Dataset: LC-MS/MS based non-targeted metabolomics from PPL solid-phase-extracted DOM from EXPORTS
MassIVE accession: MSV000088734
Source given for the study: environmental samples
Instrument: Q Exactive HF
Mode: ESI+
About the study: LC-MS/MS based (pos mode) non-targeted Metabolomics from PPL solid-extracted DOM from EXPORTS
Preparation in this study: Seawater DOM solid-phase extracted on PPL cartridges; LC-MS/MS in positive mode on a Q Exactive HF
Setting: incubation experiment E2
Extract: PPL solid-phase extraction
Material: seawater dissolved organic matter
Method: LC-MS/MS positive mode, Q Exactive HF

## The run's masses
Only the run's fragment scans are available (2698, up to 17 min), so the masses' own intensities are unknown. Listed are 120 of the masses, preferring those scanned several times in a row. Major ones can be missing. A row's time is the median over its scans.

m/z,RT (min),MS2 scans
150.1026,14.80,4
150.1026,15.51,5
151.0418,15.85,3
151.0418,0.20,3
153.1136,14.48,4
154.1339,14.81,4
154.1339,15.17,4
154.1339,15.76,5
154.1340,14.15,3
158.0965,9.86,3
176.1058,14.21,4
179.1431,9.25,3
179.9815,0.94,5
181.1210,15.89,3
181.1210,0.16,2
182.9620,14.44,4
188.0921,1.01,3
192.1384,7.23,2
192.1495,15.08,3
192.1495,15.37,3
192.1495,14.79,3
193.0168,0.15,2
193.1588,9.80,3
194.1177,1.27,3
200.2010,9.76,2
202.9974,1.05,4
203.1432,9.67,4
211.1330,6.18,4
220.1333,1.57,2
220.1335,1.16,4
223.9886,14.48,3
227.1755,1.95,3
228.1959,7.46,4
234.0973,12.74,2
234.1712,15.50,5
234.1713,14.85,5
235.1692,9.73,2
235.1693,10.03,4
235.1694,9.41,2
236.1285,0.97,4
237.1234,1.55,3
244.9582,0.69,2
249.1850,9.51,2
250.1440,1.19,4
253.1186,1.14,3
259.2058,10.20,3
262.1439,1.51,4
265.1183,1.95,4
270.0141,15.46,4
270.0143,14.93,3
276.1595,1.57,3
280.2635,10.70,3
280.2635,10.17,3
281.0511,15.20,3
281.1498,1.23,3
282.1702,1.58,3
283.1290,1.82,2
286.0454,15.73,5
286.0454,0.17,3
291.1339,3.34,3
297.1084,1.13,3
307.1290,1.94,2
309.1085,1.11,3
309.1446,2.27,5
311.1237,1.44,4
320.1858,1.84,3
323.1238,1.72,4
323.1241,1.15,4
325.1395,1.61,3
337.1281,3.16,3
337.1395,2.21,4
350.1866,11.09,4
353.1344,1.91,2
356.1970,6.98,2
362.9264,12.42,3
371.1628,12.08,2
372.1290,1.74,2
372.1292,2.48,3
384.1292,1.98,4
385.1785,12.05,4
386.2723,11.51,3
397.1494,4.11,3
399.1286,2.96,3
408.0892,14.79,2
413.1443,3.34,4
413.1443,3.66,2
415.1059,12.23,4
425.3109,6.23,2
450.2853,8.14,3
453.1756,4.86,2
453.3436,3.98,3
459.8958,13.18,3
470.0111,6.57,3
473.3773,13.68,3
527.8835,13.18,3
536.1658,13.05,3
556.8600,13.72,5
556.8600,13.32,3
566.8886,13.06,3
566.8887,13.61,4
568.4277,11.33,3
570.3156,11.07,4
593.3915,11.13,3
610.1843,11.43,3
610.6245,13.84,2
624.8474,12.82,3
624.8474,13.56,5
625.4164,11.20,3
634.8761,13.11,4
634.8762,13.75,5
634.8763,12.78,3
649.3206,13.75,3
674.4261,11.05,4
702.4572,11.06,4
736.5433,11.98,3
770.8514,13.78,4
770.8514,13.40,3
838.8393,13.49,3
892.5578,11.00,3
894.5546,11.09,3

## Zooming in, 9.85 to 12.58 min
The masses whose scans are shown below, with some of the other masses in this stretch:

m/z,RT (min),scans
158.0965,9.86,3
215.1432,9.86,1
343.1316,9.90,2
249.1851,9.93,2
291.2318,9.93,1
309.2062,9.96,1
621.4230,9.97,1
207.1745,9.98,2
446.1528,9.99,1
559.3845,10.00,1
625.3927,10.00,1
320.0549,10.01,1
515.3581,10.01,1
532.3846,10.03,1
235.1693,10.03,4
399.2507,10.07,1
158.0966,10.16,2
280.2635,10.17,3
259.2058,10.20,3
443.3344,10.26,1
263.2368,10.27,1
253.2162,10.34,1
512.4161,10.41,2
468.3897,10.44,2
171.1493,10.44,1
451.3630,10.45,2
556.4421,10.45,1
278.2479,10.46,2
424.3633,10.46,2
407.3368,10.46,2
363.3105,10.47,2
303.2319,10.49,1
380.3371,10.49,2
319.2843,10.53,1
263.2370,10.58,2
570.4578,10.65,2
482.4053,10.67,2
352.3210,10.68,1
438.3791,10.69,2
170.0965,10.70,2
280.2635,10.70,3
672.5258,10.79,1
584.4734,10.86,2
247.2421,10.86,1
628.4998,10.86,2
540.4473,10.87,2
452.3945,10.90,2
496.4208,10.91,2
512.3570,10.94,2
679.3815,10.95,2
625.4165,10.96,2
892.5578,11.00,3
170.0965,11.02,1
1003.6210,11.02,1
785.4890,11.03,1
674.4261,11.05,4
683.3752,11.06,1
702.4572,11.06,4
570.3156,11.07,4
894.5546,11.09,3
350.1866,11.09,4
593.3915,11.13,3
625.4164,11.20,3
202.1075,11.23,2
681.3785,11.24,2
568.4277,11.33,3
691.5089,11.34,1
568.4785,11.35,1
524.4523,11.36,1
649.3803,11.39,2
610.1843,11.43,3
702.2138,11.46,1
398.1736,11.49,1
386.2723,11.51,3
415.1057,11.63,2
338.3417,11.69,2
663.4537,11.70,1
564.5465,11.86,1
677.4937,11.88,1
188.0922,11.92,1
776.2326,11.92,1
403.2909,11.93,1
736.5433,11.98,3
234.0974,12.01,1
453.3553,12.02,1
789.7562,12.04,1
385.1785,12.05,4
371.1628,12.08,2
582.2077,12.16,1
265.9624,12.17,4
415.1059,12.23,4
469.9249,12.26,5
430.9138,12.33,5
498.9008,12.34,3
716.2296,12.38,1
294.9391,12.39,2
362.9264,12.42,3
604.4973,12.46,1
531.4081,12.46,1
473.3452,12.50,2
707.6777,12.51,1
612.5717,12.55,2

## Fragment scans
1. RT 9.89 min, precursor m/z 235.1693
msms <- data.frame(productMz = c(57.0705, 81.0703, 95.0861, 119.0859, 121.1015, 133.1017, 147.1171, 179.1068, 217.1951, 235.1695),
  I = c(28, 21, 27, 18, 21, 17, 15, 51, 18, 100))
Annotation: Composition C15H23O2+; not identified further.
Peak assignments:
57.0705 = C4H9+
81.0703 = C6H9+
95.0861 = C7H11+
119.0859 = C9H11+
121.1015 = C9H13+
133.1017 = C10H13+
147.1171 = C11H15+ (C4H8O2 lost)
179.1068 = C11H15O2+ (C4H8 lost)
235.1695 = C15H23O2+ (precursor)

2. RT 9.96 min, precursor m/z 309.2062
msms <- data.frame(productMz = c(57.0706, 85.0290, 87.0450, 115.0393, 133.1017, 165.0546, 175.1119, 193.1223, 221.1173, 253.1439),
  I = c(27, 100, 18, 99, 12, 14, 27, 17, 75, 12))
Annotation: Likely formula C18H28O4 ([M+H]+, ion C18H29O4+).
Peak assignments:
57.0706 = C4H9+
85.0290 = C4H5O2+
87.0450 = C4H7O2+
115.0393 = C5H7O3+
133.1017 = C10H13+
165.0546 = C9H9O3+
175.1119 = C12H15O+
193.1223 = C12H17O2+
221.1173 = C13H17O3+ (C5H12O lost)
253.1439 = C14H21O4+ (C4H8 lost)

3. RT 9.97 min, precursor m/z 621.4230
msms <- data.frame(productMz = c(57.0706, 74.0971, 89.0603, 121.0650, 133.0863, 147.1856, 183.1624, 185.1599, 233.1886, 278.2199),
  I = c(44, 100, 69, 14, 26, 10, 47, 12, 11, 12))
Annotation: Low-mass fragments fit 133.0863 C6H13O3+, 121.0650 C8H9O+, 89.0603 C4H9O2+, 74.0971 C4H12N+. No formula scored well. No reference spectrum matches.

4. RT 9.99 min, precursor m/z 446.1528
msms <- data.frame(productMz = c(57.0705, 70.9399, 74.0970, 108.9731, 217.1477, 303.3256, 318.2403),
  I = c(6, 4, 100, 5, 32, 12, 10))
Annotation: Low-mass fragments fit 74.0970 C4H12N+, 57.0705 C4H9+. No formula scored well. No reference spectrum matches.

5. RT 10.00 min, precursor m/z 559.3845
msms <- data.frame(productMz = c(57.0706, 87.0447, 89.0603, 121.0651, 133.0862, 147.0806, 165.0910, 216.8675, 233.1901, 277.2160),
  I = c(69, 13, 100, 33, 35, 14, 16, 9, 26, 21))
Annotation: [M+H]+ of C30H54O9; best candidate, uncertain: Anapoe-X-114, CC(C)(C)CC(C)(C)c1ccc(OCCOCCOCCOCCOCCOCCOCCOCCO)cc1.
Chance of each structure for C30H54O9 [M+H]+:
Anapoe-X-114, CC(C)(C)CC(C)(C)c1ccc(OCCOCCOCCOCCOCCOCCOCCOCCO)cc1, p=70%
not listed, p=30%
Peak assignments:
57.0706 = C4H9+
87.0447 = C4H7O2+
89.0603 = C4H9O2+
121.0651 = C8H9O+
133.0862 = C6H13O3+
147.0806 = C10H11O+
165.0910 = C10H13O2+
233.1901 = C16H25O+

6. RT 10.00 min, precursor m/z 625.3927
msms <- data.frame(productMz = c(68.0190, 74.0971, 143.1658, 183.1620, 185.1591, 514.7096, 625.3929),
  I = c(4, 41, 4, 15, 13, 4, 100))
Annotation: Composition C32H58NaO10+; not identified further. Another ion of the same compound would help confirm this.

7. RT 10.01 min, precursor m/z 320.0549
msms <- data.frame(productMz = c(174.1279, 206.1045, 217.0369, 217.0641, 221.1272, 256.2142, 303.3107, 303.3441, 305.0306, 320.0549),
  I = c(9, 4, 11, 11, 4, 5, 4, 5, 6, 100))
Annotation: No formula scored well. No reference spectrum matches.

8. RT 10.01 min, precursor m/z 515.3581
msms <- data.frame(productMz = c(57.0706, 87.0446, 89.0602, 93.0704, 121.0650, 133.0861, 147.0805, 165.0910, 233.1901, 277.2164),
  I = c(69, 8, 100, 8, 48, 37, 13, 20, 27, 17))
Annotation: Likely CC(C)(C)CC(C)(C)c1ccc(OCCOCCOCCOCCOCCOCCOCCO)cc1 (C28H50O8, [M+H]+). Likely class: Benzene and substituted derivatives.
Chance of each structure for C28H50O8 [M+H]+:
CC(C)(C)CC(C)(C)c1ccc(OCCOCCOCCOCCOCCOCCOCCO)cc1, p=72%
not listed, p=28%
Peak assignments:
57.0706 = C4H9+ from *C(C)(C)C
87.0446 = C4H7O2+
93.0704 = C7H9+
121.0650 = C8H9O+
147.0805 = C10H11O+
165.0910 = C10H13O2+
233.1901 = C16H25O+ from *CCOc1ccc(C(C)(C)CC(C)(C)C)cc1
277.2164 = C18H29O2+ from *CCOCCOc1ccc(C(C)(C)CC(C)(C)C)cc1

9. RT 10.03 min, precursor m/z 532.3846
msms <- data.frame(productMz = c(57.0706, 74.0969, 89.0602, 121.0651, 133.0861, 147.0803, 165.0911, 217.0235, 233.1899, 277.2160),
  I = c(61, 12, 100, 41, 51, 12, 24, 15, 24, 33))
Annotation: Elutes with scan 8, and together they fit one molecule, C28H50O8, as [M+H]+ there and [M+NH4]+ here. Likely CC(C)(C)CC(C)(C)c1ccc(OCCOCCOCCOCCOCCOCCOCCO)cc1 (C28H50O8, [M+NH4]+).
Chance of each structure for C28H50O8 [M+NH4]+:
CC(C)(C)CC(C)(C)c1ccc(OCCOCCOCCOCCOCCOCCOCCO)cc1, p=77%
not listed, p=23%
Peak assignments:
57.0706 = C4H9+ from *C(C)(C)C
121.0651 = C8H9O+
147.0803 = C10H11O+
165.0911 = C10H13O2+
233.1899 = C16H25O+ from *CCOc1ccc(C(C)(C)CC(C)(C)C)cc1

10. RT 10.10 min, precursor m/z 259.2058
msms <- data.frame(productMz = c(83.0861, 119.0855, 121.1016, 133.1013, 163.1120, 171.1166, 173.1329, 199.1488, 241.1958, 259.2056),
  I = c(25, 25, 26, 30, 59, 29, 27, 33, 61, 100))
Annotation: Composition C18H27O+; not identified further.
Peak assignments:
83.0861 = C6H11+
119.0855 = C9H11+
121.1016 = C9H13+
133.1013 = C10H13+
163.1120 = C11H15O+ (C7H12 lost)
171.1166 = C13H15+ (C5H12O lost)
173.1329 = C13H17+ (C5H10O lost)
199.1488 = C15H19+ (C3H8O lost)
241.1958 = C18H25+ (H2O lost)
259.2056 = C18H27O+ (precursor)

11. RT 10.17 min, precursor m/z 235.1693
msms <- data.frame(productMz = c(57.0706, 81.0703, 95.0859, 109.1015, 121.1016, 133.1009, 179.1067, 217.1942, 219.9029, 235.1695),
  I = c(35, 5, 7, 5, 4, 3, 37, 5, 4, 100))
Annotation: Likely formula C15H22O2 ([M+H]+, ion C15H23O2+).
Chance of each structure for C15H22O2 [M+H]+:
3,5-Ditert-butyl-4-hydroxybenzaldehyde, CC(C)(C)c1cc(C=O)cc(C(C)(C)C)c1O, p=22%
3,5-Di-tert-butylsalicylaldehyde, CC(C)(C)c1cc(C=O)c(O)c(C(C)(C)C)c1, p=13%
3,5-Di-tert-butylbenzoic acid, CC(C)(C)c1cc(C(=O)O)cc(C(C)(C)C)c1, p=4%
not listed, p=61%
Peak assignments:
57.0706 = C4H9+
81.0703 = C6H9+
95.0859 = C7H11+
109.1015 = C8H13+
121.1016 = C9H13+
133.1009 = C10H13+
179.1067 = C11H15O2+ (C4H8 lost)
235.1695 = C15H23O2+ (precursor)

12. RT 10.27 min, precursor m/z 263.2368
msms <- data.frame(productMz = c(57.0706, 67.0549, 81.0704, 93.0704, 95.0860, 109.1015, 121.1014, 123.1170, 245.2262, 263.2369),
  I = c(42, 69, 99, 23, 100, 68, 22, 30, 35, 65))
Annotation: Composition C18H31O+; not identified further.
Peak assignments:
57.0706 = C4H9+
67.0549 = C5H7+
81.0704 = C6H9+
93.0704 = C7H9+
95.0860 = C7H11+
109.1015 = C8H13+
121.1014 = C9H13+
123.1170 = C9H15+
245.2262 = C18H29+ (H2O lost)
263.2369 = C18H31O+ (precursor)

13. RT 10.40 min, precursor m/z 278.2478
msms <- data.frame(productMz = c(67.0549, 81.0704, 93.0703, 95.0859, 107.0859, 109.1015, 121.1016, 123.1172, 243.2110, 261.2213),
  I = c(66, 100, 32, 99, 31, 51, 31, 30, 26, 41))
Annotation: Composition C18H32NO+; not identified further.
Peak assignments:
67.0549 = C5H7+
81.0704 = C6H9+
93.0703 = C7H9+
95.0859 = C7H11+
107.0859 = C8H11+
109.1015 = C8H13+
121.1016 = C9H13+
123.1172 = C9H15+
243.2110 = C18H27+ (H2O + NH3 lost)
261.2213 = C18H29O+ (NH3 lost)

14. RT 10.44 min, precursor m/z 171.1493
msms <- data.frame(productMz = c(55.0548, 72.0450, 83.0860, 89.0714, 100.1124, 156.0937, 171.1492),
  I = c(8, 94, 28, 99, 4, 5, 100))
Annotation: Likely formula C9H18N2O ([M+H]+, ion C9H19N2O+).
Chance of each structure for C9H18N2O [M+H]+:
3-Cyclohexyl-1,1-dimethylurea, CN(C)C(=O)NC1CCCCC1, p=14%
not listed, p=86%
Peak assignments:
55.0548 = C4H7+
72.0450 = C3H6NO+ (C6H13N lost)
83.0860 = C6H11+ (C3H8N2O lost)
89.0714 = C3H9N2O+ (C6H10 lost)
171.1492 = C9H19N2O+ (precursor)

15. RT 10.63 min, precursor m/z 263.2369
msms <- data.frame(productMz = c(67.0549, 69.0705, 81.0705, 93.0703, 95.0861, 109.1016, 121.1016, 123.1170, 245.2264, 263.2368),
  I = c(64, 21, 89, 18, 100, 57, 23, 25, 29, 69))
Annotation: Composition C18H31O+; not identified further.
Peak assignments:
67.0549 = C5H7+
69.0705 = C5H9+
81.0705 = C6H9+
93.0703 = C7H9+
95.0861 = C7H11+
109.1016 = C8H13+
121.1016 = C9H13+
123.1170 = C9H15+
245.2264 = C18H29+ (H2O lost)
263.2368 = C18H31O+ (precursor)

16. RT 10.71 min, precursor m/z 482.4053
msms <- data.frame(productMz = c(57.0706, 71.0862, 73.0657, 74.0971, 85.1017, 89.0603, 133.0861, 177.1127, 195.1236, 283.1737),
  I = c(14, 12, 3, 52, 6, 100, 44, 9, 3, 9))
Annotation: Composition C25H56NO7+; not identified further.
Peak assignments:
57.0706 = C4H9+
71.0862 = C5H11+
85.1017 = C6H13+

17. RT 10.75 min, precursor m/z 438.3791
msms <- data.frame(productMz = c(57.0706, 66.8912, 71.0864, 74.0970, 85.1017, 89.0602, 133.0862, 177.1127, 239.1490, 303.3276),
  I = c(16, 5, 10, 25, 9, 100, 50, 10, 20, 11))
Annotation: Composition C23H52NO6+; not identified further.
Peak assignments:
57.0706 = C4H9+
71.0864 = C5H11+
85.1017 = C6H13+
239.1490 = C10H23O6+

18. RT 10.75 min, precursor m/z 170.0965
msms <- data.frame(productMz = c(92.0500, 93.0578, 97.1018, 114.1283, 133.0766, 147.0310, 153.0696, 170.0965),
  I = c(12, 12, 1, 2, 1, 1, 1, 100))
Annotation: Composition C12H12N+; not identified further.
Peak assignments:
92.0500 = C6H6N+ (C6H6 lost)
93.0578 = C6H7N+•
153.0696 = C12H9+ (NH3 lost)
170.0965 = C12H12N+ (precursor)

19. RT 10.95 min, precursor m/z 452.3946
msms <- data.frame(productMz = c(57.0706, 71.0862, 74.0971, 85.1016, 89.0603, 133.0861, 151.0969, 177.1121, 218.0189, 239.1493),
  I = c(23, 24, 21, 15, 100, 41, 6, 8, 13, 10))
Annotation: Composition C24H54NO6+; not identified further. Likely class: Organooxygen compounds.
Peak assignments:
57.0706 = C4H9+
71.0862 = C5H11+
85.1016 = C6H13+
151.0969 = C6H15O4+
239.1493 = C10H23O6+

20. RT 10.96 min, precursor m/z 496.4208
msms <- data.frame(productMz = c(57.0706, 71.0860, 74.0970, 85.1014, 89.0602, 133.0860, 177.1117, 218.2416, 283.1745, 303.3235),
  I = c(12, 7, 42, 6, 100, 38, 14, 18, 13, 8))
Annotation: Composition C26H58NO7+; not identified further. Likely class: Organooxygen compounds.
Peak assignments:
57.0706 = C4H9+
71.0860 = C5H11+
85.1014 = C6H13+

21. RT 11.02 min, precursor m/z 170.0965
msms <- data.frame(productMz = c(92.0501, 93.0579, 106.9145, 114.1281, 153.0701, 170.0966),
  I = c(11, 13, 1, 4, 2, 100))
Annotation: Composition C12H12N+; not identified further. Likely class: Benzene and substituted derivatives.
Peak assignments:
92.0501 = C6H6N+ (C6H6 lost)
93.0579 = C6H7N+•
153.0701 = C12H9+ (NH3 lost)
170.0966 = C12H12N+ (precursor)

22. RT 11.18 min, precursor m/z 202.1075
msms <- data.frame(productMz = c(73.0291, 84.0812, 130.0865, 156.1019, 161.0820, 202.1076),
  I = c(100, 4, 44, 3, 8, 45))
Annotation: Composition C9H16NO4+; not identified further. Likely class: Carboxylic acids and derivatives.
Peak assignments:
73.0291 = C3H5O2+
130.0865 = C6H12NO2+ (C3H4O2 lost)
161.0820 = C7H13O4+ (C2H3N lost)
202.1076 = C9H16NO4+ (precursor)

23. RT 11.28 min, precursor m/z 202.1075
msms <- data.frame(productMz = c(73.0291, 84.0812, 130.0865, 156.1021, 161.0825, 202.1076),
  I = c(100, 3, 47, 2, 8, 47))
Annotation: Composition C9H16NO4+; not identified further.
Peak assignments:
73.0291 = C3H5O2+
130.0865 = C6H12NO2+ (C3H4O2 lost)
202.1076 = C9H16NO4+ (precursor)

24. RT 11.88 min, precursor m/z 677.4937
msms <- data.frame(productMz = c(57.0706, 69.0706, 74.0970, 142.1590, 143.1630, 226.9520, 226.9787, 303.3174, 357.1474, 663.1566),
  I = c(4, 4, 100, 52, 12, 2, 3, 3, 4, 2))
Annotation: Low-mass fragments fit 142.1590 C9H20N+, 74.0970 C4H12N+. No formula scored well. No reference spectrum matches.

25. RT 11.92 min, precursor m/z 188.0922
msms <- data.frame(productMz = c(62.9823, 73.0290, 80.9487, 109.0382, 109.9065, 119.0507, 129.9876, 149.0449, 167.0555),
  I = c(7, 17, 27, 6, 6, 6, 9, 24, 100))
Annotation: Likely siloxane background ion.

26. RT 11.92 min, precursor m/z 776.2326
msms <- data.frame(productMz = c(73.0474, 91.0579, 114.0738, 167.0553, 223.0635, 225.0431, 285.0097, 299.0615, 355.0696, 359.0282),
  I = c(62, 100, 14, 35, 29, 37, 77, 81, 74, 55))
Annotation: Likely siloxane background ion.

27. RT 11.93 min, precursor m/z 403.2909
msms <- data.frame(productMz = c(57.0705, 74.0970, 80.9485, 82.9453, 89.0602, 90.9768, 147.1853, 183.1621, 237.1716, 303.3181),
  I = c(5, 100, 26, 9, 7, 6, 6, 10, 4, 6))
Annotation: Low-mass fragments fit 89.0602 C4H9O2+, 74.0970 C4H12N+. No formula scored well. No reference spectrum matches.

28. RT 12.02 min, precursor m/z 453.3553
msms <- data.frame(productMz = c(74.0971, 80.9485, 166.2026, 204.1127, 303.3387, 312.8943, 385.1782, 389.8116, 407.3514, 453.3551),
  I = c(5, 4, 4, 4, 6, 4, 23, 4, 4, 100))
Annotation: Mass differences fit CH2O2 to 407.3514. Low-mass fragments fit 74.0971 C4H12N+. No formula scored well. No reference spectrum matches.

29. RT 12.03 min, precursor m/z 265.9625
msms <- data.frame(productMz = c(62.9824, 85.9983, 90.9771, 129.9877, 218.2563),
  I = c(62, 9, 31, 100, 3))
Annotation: Likely inorganic or metal-containing ion.

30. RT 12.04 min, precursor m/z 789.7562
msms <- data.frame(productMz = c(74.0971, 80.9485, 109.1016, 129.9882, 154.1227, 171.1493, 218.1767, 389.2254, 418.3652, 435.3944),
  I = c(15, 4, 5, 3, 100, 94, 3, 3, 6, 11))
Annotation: Low-mass fragments fit 171.1493 C9H19N2O+, 154.1227 C9H16NO+, 109.1016 C8H13+, 74.0971 C4H12N+. No formula scored well. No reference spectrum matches.

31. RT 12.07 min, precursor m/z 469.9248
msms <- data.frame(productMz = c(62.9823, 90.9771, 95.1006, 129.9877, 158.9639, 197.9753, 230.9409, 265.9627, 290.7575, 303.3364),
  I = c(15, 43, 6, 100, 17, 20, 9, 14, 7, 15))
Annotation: Likely inorganic or metal-containing ion.

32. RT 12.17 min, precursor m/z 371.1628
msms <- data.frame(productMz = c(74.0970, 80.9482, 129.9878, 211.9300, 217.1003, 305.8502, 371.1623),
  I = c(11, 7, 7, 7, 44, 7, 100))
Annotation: Likely siloxane background ion. A better scan would help confirm this.

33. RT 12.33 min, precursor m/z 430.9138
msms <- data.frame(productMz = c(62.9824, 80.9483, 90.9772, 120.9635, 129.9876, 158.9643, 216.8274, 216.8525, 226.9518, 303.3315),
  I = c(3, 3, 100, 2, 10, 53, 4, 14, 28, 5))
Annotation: Likely salt cluster ion.

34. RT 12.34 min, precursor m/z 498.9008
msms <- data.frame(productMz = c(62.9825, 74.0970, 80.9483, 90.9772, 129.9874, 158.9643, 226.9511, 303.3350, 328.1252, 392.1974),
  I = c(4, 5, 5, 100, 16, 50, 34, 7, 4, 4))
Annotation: Likely salt cluster ion.

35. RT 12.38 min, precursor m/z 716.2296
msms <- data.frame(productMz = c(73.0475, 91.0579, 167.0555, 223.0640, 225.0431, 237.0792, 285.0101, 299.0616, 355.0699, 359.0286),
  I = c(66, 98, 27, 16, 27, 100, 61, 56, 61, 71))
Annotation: Likely siloxane background ion.

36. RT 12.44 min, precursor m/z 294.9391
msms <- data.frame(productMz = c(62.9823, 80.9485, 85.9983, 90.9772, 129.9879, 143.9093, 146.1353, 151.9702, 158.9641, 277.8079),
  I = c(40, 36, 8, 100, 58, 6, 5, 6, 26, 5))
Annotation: Likely salt cluster ion.

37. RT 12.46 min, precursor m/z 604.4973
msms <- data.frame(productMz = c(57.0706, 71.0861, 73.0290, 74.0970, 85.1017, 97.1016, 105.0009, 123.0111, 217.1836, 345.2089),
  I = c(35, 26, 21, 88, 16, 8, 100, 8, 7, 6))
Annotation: Tentative composition C34H70NO5S+.
Peak assignments:
57.0706 = C4H9+
71.0861 = C5H11+
73.0290 = C3H5O2+
85.1017 = C6H13+
97.1016 = C7H13+
105.0009 = C3H5O2S+
123.0111 = C3H7O3S+

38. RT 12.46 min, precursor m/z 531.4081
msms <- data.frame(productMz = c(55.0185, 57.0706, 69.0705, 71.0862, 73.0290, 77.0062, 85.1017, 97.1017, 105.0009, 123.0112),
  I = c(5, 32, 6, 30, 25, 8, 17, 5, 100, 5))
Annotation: Likely CCCCCCCCCCCCOC(=O)CCSCCC(=O)OCCCCCCC(O)CCCCC or a close isomer (C30H58O5S, [M+H]+).
Peak assignments:
55.0185 = C3H3O+
57.0706 = C4H9+
69.0705 = C5H9+
71.0862 = C5H11+
73.0290 = C3H5O2+
77.0062 = C2H5OS+
85.1017 = C6H13+
97.1017 = C7H13+
105.0009 = C3H5O2S+
123.0112 = C3H7O3S+

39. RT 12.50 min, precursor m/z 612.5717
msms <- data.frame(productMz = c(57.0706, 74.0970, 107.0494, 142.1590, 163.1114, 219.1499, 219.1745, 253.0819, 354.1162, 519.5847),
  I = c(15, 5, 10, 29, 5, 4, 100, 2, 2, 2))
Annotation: Tentative formulas, best first: C41H74NO2+, score 0.77. Under C41H74NO2+: fragments: 219.1745 C15H23O+, 163.1114 C11H15O+, 142.1590 C9H20N+, 107.0494 C7H7O+, 74.0970 C4H12N+, 57.0706 C4H9+. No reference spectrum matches.

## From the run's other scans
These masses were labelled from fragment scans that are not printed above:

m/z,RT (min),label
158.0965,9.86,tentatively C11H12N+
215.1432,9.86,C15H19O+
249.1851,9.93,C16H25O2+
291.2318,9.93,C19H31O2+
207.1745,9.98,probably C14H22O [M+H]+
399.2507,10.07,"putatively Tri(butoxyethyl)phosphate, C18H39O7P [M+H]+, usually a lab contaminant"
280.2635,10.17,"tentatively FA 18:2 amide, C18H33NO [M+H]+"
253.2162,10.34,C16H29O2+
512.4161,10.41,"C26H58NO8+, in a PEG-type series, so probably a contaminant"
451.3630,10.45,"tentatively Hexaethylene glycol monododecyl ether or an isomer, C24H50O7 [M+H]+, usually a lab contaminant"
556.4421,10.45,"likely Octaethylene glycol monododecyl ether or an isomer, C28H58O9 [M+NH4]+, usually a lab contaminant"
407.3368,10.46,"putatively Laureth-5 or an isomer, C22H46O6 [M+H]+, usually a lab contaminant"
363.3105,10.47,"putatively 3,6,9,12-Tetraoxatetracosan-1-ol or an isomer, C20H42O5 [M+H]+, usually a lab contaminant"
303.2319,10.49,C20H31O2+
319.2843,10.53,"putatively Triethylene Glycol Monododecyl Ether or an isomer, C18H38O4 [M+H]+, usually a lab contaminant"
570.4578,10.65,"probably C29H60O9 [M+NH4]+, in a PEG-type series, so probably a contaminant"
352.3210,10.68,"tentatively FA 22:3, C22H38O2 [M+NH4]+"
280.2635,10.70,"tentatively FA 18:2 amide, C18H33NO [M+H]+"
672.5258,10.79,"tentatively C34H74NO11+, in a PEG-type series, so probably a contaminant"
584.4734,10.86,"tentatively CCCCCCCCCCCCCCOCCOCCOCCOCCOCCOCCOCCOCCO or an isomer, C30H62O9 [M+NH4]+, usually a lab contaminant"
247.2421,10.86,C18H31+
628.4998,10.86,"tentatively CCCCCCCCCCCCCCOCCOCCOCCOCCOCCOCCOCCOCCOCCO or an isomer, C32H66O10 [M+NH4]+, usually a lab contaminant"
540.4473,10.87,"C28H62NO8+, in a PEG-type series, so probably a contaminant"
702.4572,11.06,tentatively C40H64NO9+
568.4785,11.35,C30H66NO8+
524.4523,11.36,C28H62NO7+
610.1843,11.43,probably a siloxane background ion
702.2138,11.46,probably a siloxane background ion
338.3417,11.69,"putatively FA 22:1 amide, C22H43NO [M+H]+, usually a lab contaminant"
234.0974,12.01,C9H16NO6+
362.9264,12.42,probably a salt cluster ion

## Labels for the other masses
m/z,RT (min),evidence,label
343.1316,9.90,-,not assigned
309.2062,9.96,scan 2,probably C18H28O4 [M+H]+
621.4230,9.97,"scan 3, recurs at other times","not assigned (perhaps background, or a peak's tail)"
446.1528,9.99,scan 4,not assigned
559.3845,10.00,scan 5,"tentatively Anapoe-X-114, C30H54O9 [M+H]+, usually a lab contaminant"
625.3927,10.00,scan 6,probably C32H58NaO10+
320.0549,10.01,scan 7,not assigned
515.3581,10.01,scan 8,"likely CC(C)(C)CC(C)(C)c1ccc(OCCOCCOCCOCCOCCOCCOCCO)cc1, C28H50O8 [M+H]+, usually a lab contaminant"
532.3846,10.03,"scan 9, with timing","probably [M+NH4]+ of the molecule that gives 515.3581 (C28H50O8), usually a lab contaminant"
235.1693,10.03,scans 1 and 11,probably C15H22O2 [M+H]+
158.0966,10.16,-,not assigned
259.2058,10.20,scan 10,C18H27O+
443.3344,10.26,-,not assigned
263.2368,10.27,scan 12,C18H31O+
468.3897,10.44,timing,"probably [M+NH4]+ of the molecule that gives 451.3630 (tentatively Hexaethylene glycol monododecyl ether or an isomer), usually a lab contaminant"
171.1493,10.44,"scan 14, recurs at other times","probably C9H18N2O [M+H]+ (perhaps background, or a peak's tail)"
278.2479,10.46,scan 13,C18H32NO+
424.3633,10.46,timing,"probably [M+NH4]+ of the molecule that gives 407.3368 (putatively Laureth-5 or an isomer), usually a lab contaminant"
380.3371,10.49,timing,"probably [M+NH4]+ of the molecule that gives 363.3105 (putatively 3,6,9,12-Tetraoxatetracosan-1-ol or an isomer), usually a lab contaminant"
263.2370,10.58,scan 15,C18H31O+
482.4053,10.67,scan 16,"C25H56NO7+, in a PEG-type series, so probably a contaminant"
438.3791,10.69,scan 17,"C23H52NO6+, in a PEG-type series, so probably a contaminant"
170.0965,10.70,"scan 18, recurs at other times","C12H12N+ (perhaps background, or a peak's tail)"
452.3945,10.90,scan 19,"C24H54NO6+, in a PEG-type series, so probably a contaminant"
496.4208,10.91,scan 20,"C26H58NO7+, in a PEG-type series, so probably a contaminant"
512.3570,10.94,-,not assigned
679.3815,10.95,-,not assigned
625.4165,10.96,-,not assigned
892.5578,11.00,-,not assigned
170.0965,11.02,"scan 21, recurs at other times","C12H12N+ (perhaps background, or a peak's tail)"
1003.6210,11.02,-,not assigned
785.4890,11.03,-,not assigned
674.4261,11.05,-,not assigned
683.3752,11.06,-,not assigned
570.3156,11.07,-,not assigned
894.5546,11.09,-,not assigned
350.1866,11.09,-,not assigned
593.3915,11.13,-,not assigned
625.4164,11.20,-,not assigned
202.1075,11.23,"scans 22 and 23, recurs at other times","C9H16NO4+ (perhaps background, or a peak's tail)"
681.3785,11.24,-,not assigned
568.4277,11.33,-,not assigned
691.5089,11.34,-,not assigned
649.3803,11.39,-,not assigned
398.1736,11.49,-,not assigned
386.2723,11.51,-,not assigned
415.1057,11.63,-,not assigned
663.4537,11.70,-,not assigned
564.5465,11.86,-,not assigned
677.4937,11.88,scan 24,not assigned
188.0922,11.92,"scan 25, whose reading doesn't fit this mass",not assigned
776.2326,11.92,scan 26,probably a siloxane background ion
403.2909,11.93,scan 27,not assigned
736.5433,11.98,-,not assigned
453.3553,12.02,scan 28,not assigned
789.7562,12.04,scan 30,not assigned
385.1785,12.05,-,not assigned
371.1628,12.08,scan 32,probably a siloxane background ion
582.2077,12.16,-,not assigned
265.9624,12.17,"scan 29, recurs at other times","probably an inorganic or metal-containing ion (perhaps background, or a peak's tail)"
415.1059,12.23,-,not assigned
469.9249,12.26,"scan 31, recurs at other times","probably an inorganic or metal-containing ion (perhaps background, or a peak's tail)"
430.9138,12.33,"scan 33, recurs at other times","probably a salt cluster ion (perhaps background, or a peak's tail)"
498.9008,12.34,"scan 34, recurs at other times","probably a salt cluster ion (perhaps background, or a peak's tail)"
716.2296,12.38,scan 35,probably a siloxane background ion
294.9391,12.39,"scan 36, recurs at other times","probably a salt cluster ion (perhaps background, or a peak's tail)"
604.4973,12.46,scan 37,tentatively C34H70NO5S+
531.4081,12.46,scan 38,"likely CCCCCCCCCCCCOC(=O)CCSCCC(=O)OCCCCCCC(O)CCCCC or an isomer, C30H58O5S [M+H]+, usually a lab contaminant"
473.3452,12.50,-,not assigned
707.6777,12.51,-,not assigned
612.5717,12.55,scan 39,not assigned

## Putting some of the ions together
- At 10.01 min, 2 masses probably come from one molecule, likely CC(C)(C)CC(C)(C)c1ccc(OCCOCCOCCOCCOCCOCCOCCO)cc1 (C28H50O8), usually a lab contaminant: 515.3581 [M+H]+ and 532.3846 [M+NH4]+.
- At 10.45 min, 2 masses probably come from one molecule, tentatively Hexaethylene glycol monododecyl ether or an isomer (C24H50O7), usually a lab contaminant: 451.3630 [M+H]+ and 468.3897 [M+NH4]+.
- At 10.46 min, 2 masses probably come from one molecule, putatively Laureth-5 or an isomer (C22H46O6), usually a lab contaminant: 407.3368 [M+H]+ and 424.3633 [M+NH4]+.
- At 10.47 min, 2 masses probably come from one molecule, putatively 3,6,9,12-Tetraoxatetracosan-1-ol or an isomer (C20H42O5), usually a lab contaminant: 363.3105 [M+H]+ and 380.3371 [M+NH4]+.